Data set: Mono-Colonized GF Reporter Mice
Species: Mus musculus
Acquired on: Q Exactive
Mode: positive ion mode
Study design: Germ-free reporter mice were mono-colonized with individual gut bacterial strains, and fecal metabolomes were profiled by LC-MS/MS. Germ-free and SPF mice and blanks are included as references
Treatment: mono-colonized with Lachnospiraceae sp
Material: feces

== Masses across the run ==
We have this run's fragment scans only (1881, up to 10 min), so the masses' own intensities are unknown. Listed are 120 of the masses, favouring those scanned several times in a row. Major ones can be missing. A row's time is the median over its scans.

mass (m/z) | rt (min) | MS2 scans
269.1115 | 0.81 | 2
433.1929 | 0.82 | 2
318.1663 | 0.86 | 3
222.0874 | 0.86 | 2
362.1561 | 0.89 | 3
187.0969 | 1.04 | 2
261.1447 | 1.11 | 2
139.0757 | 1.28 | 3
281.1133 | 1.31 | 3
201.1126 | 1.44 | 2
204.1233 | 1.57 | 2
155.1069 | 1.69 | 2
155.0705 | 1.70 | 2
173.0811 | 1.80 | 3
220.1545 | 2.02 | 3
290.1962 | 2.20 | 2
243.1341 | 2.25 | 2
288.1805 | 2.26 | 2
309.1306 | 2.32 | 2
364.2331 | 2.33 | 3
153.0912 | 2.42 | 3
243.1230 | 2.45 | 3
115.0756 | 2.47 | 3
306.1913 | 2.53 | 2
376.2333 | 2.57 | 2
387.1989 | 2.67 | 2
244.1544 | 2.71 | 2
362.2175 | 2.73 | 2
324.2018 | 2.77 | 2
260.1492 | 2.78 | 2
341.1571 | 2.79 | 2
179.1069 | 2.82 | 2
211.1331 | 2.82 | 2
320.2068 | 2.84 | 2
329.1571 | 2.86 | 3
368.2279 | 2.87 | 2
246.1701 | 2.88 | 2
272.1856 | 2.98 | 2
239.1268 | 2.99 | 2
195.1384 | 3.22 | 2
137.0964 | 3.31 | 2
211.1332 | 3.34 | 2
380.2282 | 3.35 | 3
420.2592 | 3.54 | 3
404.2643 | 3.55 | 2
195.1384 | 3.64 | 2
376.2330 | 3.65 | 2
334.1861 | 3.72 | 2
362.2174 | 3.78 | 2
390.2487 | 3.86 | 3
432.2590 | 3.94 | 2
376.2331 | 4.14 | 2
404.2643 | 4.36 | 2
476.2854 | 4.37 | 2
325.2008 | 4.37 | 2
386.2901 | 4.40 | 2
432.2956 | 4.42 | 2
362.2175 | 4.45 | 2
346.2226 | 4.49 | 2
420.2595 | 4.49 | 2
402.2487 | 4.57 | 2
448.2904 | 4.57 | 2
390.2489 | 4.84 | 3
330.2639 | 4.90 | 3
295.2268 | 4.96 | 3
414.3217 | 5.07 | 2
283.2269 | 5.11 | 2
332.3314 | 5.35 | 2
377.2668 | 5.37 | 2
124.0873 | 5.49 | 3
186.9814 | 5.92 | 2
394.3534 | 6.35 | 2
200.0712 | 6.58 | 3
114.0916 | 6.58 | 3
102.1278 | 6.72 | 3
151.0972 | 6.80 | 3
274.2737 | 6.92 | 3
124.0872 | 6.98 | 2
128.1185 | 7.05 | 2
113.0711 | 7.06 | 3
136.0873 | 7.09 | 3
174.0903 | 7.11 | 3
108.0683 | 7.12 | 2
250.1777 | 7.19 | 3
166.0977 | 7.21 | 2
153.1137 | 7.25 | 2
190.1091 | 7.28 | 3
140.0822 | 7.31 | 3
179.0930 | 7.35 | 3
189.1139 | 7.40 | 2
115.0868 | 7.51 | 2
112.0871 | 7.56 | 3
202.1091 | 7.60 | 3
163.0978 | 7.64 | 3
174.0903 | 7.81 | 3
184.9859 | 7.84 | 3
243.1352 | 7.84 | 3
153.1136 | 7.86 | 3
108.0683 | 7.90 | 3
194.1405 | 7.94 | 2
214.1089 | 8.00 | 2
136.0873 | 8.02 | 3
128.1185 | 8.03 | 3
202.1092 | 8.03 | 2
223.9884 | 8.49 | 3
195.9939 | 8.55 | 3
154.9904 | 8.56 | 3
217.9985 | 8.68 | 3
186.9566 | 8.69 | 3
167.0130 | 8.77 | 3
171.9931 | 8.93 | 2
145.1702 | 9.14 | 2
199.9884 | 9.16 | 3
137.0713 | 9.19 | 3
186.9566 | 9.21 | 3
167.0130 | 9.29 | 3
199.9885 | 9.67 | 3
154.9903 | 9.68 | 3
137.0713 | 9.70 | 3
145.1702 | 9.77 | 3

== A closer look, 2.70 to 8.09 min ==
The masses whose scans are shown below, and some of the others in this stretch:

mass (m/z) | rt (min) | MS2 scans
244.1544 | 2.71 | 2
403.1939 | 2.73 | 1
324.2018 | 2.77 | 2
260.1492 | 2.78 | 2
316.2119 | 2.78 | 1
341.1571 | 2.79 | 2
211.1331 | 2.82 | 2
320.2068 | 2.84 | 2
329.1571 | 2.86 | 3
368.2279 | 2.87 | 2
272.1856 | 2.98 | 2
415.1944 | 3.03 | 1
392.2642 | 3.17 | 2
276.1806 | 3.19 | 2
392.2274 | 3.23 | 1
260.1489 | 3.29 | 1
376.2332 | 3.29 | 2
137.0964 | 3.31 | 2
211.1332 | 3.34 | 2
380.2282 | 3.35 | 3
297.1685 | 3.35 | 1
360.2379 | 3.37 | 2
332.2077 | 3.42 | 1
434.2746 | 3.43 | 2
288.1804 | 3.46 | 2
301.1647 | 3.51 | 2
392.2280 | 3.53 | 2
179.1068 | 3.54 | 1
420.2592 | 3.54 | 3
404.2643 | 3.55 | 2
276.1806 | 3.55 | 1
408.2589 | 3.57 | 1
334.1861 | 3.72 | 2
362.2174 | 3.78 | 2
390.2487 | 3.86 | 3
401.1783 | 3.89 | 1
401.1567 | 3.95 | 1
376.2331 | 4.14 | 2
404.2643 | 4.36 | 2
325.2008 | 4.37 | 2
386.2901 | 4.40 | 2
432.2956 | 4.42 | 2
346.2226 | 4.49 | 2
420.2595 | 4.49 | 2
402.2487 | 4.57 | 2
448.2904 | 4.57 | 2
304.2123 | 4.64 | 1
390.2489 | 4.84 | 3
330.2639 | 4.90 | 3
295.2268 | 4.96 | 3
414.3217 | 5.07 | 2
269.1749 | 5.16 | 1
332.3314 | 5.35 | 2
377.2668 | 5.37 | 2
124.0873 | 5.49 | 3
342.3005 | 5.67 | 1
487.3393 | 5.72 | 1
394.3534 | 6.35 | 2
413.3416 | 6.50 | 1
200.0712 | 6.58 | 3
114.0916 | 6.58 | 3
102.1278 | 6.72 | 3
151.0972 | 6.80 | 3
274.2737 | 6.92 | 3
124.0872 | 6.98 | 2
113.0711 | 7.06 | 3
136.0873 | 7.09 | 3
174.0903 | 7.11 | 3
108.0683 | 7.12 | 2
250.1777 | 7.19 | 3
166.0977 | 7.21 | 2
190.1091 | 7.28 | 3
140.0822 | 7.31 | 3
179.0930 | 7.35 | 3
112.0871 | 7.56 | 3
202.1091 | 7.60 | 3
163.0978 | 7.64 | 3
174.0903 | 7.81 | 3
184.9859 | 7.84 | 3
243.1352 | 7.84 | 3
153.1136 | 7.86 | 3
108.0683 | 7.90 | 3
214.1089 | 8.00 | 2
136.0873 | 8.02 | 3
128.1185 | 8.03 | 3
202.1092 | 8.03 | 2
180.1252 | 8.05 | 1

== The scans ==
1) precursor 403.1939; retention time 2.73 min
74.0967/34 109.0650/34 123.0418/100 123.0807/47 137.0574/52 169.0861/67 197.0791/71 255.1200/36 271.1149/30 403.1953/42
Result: Fragments with one fitting formula: 109.0650 C7H9O+, 74.0967 C4H12N+. No confident formula. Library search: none.

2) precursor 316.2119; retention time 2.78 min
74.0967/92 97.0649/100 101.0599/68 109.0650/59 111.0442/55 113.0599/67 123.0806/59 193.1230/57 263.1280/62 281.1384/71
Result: Best ion formula, uncertain: C16H30NO5+. This ion alone may not settle the call.
Assigned peaks:
m/z 74.0967 C4H12N+
m/z 97.0649 C6H9O+
m/z 101.0599 C5H9O2+
m/z 109.0650 C7H9O+
m/z 111.0442 C6H7O2+
m/z 113.0599 C6H9O2+

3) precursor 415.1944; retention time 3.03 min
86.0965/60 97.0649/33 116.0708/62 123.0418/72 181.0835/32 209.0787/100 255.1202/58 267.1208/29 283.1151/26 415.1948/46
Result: Fragments with one fitting formula: 116.0708 C5H10NO2+, 97.0649 C6H9O+, 86.0965 C5H12N+. Commonly read as 86.0965 (leucine or isoleucine immonium), though other structures fit. No confident formula. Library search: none.

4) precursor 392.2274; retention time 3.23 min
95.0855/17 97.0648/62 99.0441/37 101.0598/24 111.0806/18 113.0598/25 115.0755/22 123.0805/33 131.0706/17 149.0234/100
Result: Ion C18H34NO8+, likely [M+NH4]+ of C18H30O8; structure open.
Assigned peaks:
m/z 95.0855 C7H11+
m/z 97.0648 C6H9O+
m/z 99.0441 C5H7O2+
m/z 101.0598 C5H9O2+
m/z 111.0806 C7H11O+
m/z 113.0598 C6H9O2+
m/z 115.0755 C6H11O2+
m/z 131.0706 C6H11O3+
m/z 149.0234 C8H5O3+

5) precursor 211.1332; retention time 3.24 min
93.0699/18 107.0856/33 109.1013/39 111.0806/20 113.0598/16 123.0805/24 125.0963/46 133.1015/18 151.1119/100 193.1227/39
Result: Ion C12H19O3+, likely [M+H]+ of C12H18O3; structure open.
Assigned peaks:
m/z 93.0699 C7H9+
m/z 107.0856 C8H11+
m/z 109.1013 C8H13+
m/z 111.0806 C7H11O+
m/z 113.0598 C6H9O2+
m/z 125.0963 C8H13O+
m/z 133.1015 C10H13+
m/z 151.1119 C10H15O+
m/z 193.1227 C12H17O2+

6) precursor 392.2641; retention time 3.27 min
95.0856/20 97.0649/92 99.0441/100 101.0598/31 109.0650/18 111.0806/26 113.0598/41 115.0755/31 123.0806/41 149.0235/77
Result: Ion C19H38NO7+, likely [M+NH4]+ of C19H34O7; structure open.
Assigned peaks:
m/z 95.0856 C7H11+
m/z 97.0649 C6H9O+
m/z 99.0441 C5H7O2+
m/z 101.0598 C5H9O2+
m/z 109.0650 C7H9O+
m/z 111.0806 C7H11O+
m/z 113.0598 C6H9O2+
m/z 115.0755 C6H11O2+
m/z 149.0235 C8H5O3+

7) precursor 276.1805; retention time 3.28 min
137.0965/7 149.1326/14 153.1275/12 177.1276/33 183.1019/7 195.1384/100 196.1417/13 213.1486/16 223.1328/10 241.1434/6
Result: Ion C13H26NO5+, likely [M+NH4]+ of C13H22O5; structure open.
Assigned peaks:
m/z 137.0965 C9H13O+
m/z 149.1326 C11H17+
m/z 153.1275 C10H17O+
m/z 177.1276 C12H17O+
m/z 183.1019 C10H15O3+
m/z 195.1384 C12H19O2+
m/z 213.1486 C12H21O3+
m/z 223.1328 C13H19O3+
m/z 241.1434 C13H21O4+

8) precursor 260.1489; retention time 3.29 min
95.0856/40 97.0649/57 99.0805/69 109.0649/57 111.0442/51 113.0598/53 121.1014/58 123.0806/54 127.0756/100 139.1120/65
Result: Best ion formula, uncertain: C12H22NO5+.
Assigned peaks:
m/z 95.0856 C7H11+
m/z 97.0649 C6H9O+
m/z 99.0805 C6H11O+
m/z 109.0649 C7H9O+
m/z 111.0442 C6H7O2+
m/z 113.0598 C6H9O2+
m/z 127.0756 C7H11O2+
m/z 139.1120 C9H15O+

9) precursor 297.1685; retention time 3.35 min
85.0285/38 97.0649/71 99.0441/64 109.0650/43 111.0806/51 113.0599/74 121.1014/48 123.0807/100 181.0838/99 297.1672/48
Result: Best ion formula, uncertain: C16H25O5+. This scan alone may not settle the call.
Assigned peaks:
m/z 85.0285 C4H5O2+
m/z 97.0649 C6H9O+
m/z 99.0441 C5H7O2+
m/z 109.0650 C7H9O+
m/z 111.0806 C7H11O+
m/z 113.0599 C6H9O2+
m/z 297.1672 C16H25O5+ precursor

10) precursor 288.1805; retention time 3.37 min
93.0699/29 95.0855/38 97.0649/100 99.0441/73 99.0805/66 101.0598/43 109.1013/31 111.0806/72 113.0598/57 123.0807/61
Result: Composition C14H26NO5+; not identified further.
Assigned peaks:
m/z 93.0699 C7H9+
m/z 95.0855 C7H11+
m/z 97.0649 C6H9O+
m/z 99.0441 C5H7O2+
m/z 99.0805 C6H11O+
m/z 101.0598 C5H9O2+
m/z 109.1013 C8H13+
m/z 111.0806 C7H11O+
m/z 113.0598 C6H9O2+

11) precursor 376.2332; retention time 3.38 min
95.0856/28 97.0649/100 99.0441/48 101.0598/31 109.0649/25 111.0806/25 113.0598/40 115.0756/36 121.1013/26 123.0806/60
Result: Composition C18H34NO7+; not identified further.
Assigned peaks:
m/z 95.0856 C7H11+
m/z 97.0649 C6H9O+
m/z 99.0441 C5H7O2+
m/z 101.0598 C5H9O2+
m/z 109.0649 C7H9O+
m/z 111.0806 C7H11O+
m/z 113.0598 C6H9O2+
m/z 115.0756 C6H11O2+

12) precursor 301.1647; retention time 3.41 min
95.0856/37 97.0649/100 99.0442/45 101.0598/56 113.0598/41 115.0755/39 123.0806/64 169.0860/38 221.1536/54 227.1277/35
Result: Composition C15H25O6+; not identified further.
Assigned peaks:
m/z 95.0856 C7H11+
m/z 97.0649 C6H9O+
m/z 99.0442 C5H7O2+
m/z 101.0598 C5H9O2+
m/z 113.0598 C6H9O2+
m/z 115.0755 C6H11O2+
m/z 169.0860 C9H13O3+
m/z 221.1536 C14H21O2+
m/z 227.1277 C12H19O4+

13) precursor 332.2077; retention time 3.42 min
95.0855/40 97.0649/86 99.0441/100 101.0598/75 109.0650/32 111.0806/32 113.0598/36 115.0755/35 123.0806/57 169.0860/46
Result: Ion C16H30NO6+, likely [M+NH4]+ of C16H26O6; structure open.
Assigned peaks:
m/z 95.0855 C7H11+
m/z 97.0649 C6H9O+
m/z 99.0441 C5H7O2+
m/z 101.0598 C5H9O2+
m/z 109.0650 C7H9O+
m/z 111.0806 C7H11O+
m/z 113.0598 C6H9O2+
m/z 115.0755 C6H11O2+
m/z 169.0860 C9H13O3+

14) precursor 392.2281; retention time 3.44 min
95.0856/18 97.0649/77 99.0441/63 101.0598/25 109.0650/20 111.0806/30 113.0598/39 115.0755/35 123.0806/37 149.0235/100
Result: Ion C18H34NO8+, likely [M+NH4]+ of C18H30O8; structure open.
Assigned peaks:
m/z 95.0856 C7H11+
m/z 97.0649 C6H9O+
m/z 99.0441 C5H7O2+
m/z 101.0598 C5H9O2+
m/z 109.0650 C7H9O+
m/z 111.0806 C7H11O+
m/z 113.0598 C6H9O2+
m/z 115.0755 C6H11O2+
m/z 149.0235 C8H5O3+

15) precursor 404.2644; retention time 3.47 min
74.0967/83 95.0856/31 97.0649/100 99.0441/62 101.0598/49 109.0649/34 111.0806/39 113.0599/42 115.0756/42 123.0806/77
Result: Composition C20H38NO7+; not identified further.
Assigned peaks:
m/z 95.0856 C7H11+
m/z 97.0649 C6H9O+
m/z 99.0441 C5H7O2+
m/z 101.0598 C5H9O2+
m/z 109.0649 C7H9O+
m/z 111.0806 C7H11O+
m/z 113.0599 C6H9O2+
m/z 115.0756 C6H11O2+

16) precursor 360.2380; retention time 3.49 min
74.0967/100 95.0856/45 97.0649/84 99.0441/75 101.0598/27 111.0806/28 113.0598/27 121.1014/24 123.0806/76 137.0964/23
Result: Composition C18H34NO6+; not identified further.
Assigned peaks:
m/z 95.0856 C7H11+
m/z 97.0649 C6H9O+
m/z 99.0441 C5H7O2+
m/z 101.0598 C5H9O2+
m/z 111.0806 C7H11O+
m/z 113.0598 C6H9O2+
m/z 137.0964 C9H13O+

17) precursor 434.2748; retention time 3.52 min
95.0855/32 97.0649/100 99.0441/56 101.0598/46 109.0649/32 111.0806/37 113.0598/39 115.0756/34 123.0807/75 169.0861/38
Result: Best ion formula, uncertain: C21H40NO8+.
Assigned peaks:
m/z 95.0855 C7H11+
m/z 97.0649 C6H9O+
m/z 99.0441 C5H7O2+
m/z 101.0598 C5H9O2+
m/z 109.0649 C7H9O+
m/z 111.0806 C7H11O+
m/z 113.0598 C6H9O2+
m/z 115.0756 C6H11O2+
m/z 169.0861 C9H13O3+

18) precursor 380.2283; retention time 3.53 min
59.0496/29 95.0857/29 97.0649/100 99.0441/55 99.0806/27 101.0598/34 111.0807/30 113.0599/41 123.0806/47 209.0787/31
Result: Ion C17H34NO8+, likely [M+NH4]+ of C17H30O8; structure open.
Assigned peaks:
m/z 59.0496 C3H7O+
m/z 95.0857 C7H11+
m/z 97.0649 C6H9O+
m/z 99.0441 C5H7O2+
m/z 99.0806 C6H11O+
m/z 101.0598 C5H9O2+
m/z 111.0807 C7H11O+
m/z 113.0599 C6H9O2+

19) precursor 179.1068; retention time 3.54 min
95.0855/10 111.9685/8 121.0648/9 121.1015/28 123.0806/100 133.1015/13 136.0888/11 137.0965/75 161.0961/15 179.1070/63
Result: Composition C11H15O2+; not identified further.
Assigned peaks:
m/z 95.0855 C7H11+
m/z 121.0648 C8H9O+
m/z 133.1015 C10H13+
m/z 136.0888 C9H12O+•
m/z 137.0965 C9H13O+
m/z 161.0961 C11H13O+
m/z 179.1070 C11H15O2+ precursor

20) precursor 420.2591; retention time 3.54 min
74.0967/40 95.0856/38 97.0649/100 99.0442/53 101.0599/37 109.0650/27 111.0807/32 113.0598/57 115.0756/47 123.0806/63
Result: Composition C20H38NO8+; not identified further.
Assigned peaks:
m/z 95.0856 C7H11+
m/z 97.0649 C6H9O+
m/z 99.0442 C5H7O2+
m/z 101.0599 C5H9O2+
m/z 109.0650 C7H9O+
m/z 111.0807 C7H11O+
m/z 113.0598 C6H9O2+
m/z 115.0756 C6H11O2+

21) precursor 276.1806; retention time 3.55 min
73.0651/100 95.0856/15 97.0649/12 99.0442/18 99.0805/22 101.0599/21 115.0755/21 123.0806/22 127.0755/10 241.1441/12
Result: Composition C13H26NO5+; not identified further.
Assigned peaks:
m/z 73.0651 C4H9O+
m/z 95.0856 C7H11+
m/z 97.0649 C6H9O+
m/z 99.0442 C5H7O2+
m/z 99.0805 C6H11O+
m/z 101.0599 C5H9O2+
m/z 115.0755 C6H11O2+
m/z 127.0755 C7H11O2+
m/z 241.1441 C13H21O4+

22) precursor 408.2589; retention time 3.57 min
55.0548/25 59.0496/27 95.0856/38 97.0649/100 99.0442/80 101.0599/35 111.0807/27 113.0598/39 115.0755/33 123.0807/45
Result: Ion C19H38NO8+, likely [M+NH4]+ of C19H34O8; structure open.
Assigned peaks:
m/z 55.0548 C4H7+
m/z 59.0496 C3H7O+
m/z 95.0856 C7H11+
m/z 97.0649 C6H9O+
m/z 99.0442 C5H7O2+
m/z 101.0599 C5H9O2+
m/z 111.0807 C7H11O+
m/z 113.0598 C6H9O2+
m/z 115.0755 C6H11O2+

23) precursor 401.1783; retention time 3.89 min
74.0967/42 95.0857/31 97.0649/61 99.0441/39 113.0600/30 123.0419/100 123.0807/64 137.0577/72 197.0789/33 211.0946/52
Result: Best ion formula, uncertain: C17H30NaO9+.
Assigned peaks:
m/z 95.0857 C7H11+
m/z 97.0649 C6H9O+
m/z 99.0441 C5H7O2+
m/z 113.0600 C6H9O2+
m/z 123.0419 C5H8NaO2+
m/z 137.0577 C6H10NaO2+
m/z 197.0789 C8H14NaO4+
m/z 211.0946 C9H16NaO4+

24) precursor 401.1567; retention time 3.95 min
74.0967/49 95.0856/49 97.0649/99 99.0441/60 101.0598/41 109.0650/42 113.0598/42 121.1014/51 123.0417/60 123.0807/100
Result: Best ion formula, uncertain: C20H26NaO7+. This scan alone may not settle the call.
Assigned peaks:
m/z 95.0856 C7H11+
m/z 97.0649 C6H9O+
m/z 99.0441 C5H7O2+
m/z 101.0598 C5H9O2+
m/z 109.0650 C7H9O+
m/z 113.0598 C6H9O2+
m/z 123.0417 C5H8NaO2+

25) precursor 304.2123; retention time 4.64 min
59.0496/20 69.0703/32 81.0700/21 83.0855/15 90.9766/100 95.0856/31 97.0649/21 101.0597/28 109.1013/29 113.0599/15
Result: Best ion formula, uncertain: C15H30NO5+.
Assigned peaks:
m/z 59.0496 C3H7O+
m/z 69.0703 C5H9+
m/z 81.0700 C6H9+
m/z 83.0855 C6H11+
m/z 95.0856 C7H11+
m/z 97.0649 C6H9O+
m/z 101.0597 C5H9O2+
m/z 109.1013 C8H13+
m/z 113.0599 C6H9O2+

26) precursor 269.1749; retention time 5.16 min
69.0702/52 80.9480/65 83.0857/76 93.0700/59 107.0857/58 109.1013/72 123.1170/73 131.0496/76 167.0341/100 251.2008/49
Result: Ion C15H25O4+, likely [M+H]+ of C15H24O4; structure open.
Assigned peaks:
m/z 69.0702 C5H9+
m/z 83.0857 C6H11+
m/z 93.0700 C7H9+
m/z 107.0857 C8H11+
m/z 109.1013 C8H13+
m/z 123.1170 C9H15+
m/z 131.0496 C9H7O+

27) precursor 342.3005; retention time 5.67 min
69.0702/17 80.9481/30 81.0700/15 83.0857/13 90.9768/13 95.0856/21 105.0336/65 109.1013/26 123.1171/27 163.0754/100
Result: Ion C20H40NO3+, likely [M+NH4]+ of C20H36O3; structure open.
Assigned peaks:
m/z 69.0702 C5H9+
m/z 81.0700 C6H9+
m/z 83.0857 C6H11+
m/z 95.0856 C7H11+
m/z 105.0336 C7H5O+
m/z 109.1013 C8H13+
m/z 123.1171 C9H15+

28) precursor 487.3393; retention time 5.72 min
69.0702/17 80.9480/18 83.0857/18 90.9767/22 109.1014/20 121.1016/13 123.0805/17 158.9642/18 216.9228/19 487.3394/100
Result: Fragments with one fitting formula: 109.1014 C8H13+, 83.0857 C6H11+, 69.0702 C5H9+. No confident formula. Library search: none.

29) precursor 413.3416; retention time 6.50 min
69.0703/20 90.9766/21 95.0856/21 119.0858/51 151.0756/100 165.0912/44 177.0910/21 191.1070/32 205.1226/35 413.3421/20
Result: [M+H]+ of C28H44O2; a weak lead is CC(C)=CCCC(C)CCCC(C)=CCCC1(C)CCc2cc(O)c(C)c(C)c2O1 or something close to it. Likely class: Prenol lipids.
Assigned peaks:
m/z 69.0703 C5H9+
m/z 95.0856 C7H11+
m/z 119.0858 C9H11+
m/z 151.0756 C9H11O2+
m/z 165.0912 C10H13O2+
m/z 177.0910 C11H13O2+
m/z 191.1070 C12H15O2+
m/z 205.1226 C13H17O2+
m/z 413.3421 C28H45O2+ precursor
Chance of each structure for C28H44O2 [M+H]+:
CC(C)=CCCC(C)CCCC(C)=CCCC1(C)CCc2cc(O)c(C)c(C)c2O1, p=0.24
CC(=CCCC1(C)CCc2c(C)c(O)cc(C)c2O1)CCC=C(C)CCCC(C)C, p=0.14
C=CC(C(C)CCC=C(C)CCCC(C)C)C1(C)CCc2c(C)c(O)cc(C)c2O1, p=0.03
other, p=0.59

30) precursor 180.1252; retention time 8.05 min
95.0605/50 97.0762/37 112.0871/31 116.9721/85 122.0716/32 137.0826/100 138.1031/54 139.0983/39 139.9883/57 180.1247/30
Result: Best ion formula, uncertain: C8H14N5+.
Assigned peaks:
m/z 95.0605 C5H7N2+
m/z 97.0762 C5H9N2+
m/z 112.0871 C5H10N3+
m/z 122.0716 C6H8N3+
m/z 137.0826 C6H9N4+
m/z 138.1031 C7H12N3+
m/z 139.0983 C6H11N4+
m/z 180.1247 C8H14N5+ precursor

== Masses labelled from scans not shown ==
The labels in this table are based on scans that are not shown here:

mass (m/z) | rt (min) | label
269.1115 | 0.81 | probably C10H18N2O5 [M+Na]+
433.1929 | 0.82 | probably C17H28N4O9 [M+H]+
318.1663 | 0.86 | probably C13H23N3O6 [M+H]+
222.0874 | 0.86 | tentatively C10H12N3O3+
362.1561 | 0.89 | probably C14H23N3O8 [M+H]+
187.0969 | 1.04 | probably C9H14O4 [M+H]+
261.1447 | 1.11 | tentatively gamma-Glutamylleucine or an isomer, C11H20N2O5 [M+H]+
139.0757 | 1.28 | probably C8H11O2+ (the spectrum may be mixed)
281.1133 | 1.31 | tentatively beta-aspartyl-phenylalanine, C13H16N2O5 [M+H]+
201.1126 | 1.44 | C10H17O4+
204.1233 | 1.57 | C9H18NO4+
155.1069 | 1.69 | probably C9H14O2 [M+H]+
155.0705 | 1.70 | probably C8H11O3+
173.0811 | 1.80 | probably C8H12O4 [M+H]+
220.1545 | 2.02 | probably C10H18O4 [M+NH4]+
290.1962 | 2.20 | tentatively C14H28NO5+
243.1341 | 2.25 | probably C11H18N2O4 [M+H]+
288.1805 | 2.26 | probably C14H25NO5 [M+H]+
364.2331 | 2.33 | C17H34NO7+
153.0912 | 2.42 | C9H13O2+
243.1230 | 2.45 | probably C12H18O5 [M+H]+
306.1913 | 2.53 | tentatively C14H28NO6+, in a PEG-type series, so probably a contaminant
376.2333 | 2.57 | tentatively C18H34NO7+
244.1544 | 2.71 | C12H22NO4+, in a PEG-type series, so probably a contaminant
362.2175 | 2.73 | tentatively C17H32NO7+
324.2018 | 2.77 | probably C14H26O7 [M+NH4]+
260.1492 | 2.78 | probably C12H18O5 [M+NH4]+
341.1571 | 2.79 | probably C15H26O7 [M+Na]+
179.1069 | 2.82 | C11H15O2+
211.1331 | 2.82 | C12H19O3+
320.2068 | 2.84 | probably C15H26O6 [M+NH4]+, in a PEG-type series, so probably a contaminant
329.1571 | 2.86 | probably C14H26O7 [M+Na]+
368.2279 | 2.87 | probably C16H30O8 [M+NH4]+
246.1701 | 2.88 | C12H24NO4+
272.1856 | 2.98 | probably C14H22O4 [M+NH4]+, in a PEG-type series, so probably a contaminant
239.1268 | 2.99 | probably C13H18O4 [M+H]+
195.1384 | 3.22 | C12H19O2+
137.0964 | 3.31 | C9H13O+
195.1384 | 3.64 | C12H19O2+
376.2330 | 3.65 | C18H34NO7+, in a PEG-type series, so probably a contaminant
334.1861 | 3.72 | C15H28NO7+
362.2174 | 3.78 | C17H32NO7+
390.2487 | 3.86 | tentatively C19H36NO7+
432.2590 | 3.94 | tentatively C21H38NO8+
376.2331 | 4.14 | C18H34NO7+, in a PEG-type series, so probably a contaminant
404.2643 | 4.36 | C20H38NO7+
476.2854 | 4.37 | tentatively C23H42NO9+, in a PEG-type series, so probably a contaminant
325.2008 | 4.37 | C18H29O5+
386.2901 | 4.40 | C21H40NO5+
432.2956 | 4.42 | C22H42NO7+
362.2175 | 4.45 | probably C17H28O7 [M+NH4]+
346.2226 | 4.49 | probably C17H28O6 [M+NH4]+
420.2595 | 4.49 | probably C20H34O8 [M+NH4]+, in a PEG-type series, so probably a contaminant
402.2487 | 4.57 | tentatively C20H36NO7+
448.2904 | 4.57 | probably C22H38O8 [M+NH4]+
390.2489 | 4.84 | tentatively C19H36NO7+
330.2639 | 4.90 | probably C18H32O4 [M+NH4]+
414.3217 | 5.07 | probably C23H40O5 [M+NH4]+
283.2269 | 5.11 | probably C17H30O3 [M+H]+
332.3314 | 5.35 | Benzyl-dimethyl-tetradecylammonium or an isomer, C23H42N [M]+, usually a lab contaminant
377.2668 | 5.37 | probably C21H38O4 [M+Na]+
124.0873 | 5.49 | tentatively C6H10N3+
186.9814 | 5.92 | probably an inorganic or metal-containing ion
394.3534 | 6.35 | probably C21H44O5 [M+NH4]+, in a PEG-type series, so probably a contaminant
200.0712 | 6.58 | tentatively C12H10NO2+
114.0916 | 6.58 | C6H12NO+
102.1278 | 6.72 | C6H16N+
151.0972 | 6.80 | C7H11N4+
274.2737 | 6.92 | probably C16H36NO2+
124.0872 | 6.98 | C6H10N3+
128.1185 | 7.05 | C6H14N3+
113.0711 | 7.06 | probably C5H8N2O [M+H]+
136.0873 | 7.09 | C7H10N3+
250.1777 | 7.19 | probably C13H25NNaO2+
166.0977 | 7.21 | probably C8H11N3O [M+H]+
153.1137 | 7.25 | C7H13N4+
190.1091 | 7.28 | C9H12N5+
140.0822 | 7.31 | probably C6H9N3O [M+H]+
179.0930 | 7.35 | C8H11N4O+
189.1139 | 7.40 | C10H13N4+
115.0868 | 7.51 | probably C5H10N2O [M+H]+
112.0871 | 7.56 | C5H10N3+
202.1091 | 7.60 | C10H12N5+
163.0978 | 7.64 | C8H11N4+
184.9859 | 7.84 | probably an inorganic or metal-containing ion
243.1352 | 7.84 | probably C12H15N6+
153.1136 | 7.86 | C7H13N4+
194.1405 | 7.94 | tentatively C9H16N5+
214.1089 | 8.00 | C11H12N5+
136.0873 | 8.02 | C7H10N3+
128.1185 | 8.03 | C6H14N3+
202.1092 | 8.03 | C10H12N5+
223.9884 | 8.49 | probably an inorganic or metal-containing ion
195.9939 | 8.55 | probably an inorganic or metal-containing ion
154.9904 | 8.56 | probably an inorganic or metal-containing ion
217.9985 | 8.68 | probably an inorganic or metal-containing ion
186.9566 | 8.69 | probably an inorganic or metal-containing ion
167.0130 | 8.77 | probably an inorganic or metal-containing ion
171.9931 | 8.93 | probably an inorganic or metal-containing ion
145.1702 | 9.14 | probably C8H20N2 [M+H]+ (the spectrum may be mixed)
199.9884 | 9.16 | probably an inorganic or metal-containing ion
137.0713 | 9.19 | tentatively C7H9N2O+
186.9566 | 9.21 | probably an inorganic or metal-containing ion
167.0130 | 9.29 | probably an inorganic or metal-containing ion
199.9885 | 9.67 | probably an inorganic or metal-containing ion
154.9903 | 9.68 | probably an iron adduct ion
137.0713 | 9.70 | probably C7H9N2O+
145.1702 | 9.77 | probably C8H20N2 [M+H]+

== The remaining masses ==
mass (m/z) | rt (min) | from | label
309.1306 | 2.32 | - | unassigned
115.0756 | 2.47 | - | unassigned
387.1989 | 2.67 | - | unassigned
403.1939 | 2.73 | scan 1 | unassigned
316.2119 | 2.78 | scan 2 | tentatively C16H30NO5+, in a PEG-type series, so probably a contaminant
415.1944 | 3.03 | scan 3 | unassigned
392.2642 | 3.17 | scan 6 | probably C19H34O7 [M+NH4]+
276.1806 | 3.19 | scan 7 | probably C13H22O5 [M+NH4]+, in a PEG-type series, so probably a contaminant
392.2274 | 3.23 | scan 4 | probably C18H30O8 [M+NH4]+
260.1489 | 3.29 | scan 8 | tentatively C12H22NO5+
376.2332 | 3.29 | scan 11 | C18H34NO7+, in a PEG-type series, so probably a contaminant
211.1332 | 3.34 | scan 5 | probably C12H18O3 [M+H]+
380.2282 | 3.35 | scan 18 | probably C17H30O8 [M+NH4]+, in a PEG-type series, so probably a contaminant
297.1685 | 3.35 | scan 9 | tentatively C16H25O5+
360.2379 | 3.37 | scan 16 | C18H34NO6+, in a PEG-type series, so probably a contaminant
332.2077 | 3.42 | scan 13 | probably C16H26O6 [M+NH4]+, in a PEG-type series, so probably a contaminant
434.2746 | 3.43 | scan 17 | tentatively C21H40NO8+
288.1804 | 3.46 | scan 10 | C14H26NO5+, in a PEG-type series, so probably a contaminant
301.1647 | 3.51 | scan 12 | C15H25O6+
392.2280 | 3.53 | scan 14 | probably C18H30O8 [M+NH4]+
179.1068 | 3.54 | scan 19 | C11H15O2+
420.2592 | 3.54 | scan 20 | C20H38NO8+, in a PEG-type series, so probably a contaminant
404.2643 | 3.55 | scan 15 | C20H38NO7+, in a PEG-type series, so probably a contaminant
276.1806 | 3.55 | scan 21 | C13H26NO5+, in a PEG-type series, so probably a contaminant
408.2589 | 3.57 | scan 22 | probably C19H34O8 [M+NH4]+
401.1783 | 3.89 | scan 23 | tentatively C17H30NaO9+
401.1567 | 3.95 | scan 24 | tentatively C20H26NaO7+
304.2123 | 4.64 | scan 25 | tentatively C15H30NO5+
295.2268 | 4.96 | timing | probably [M+H-H2O]+ of the molecule that gives 330.2639 (C18H32O4)
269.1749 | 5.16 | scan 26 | probably C15H24O4 [M+H]+
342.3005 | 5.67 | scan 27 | probably C20H36O3 [M+NH4]+
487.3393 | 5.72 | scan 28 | unassigned
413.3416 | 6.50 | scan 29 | tentatively CC(C)=CCCC(C)CCCC(C)=CCCC1(C)CCc2cc(O)c(C)c(C)c2O1 or an isomer, C28H44O2 [M+H]+
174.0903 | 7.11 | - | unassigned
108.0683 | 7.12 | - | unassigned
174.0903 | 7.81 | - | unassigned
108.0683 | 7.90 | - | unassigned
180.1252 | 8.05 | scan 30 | tentatively C8H14N5+

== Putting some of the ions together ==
- At 4.90 min, 2 masses probably come from one molecule, C18H32O4: 330.2639 [M+NH4]+ and 295.2268 [M+H-H2O]+.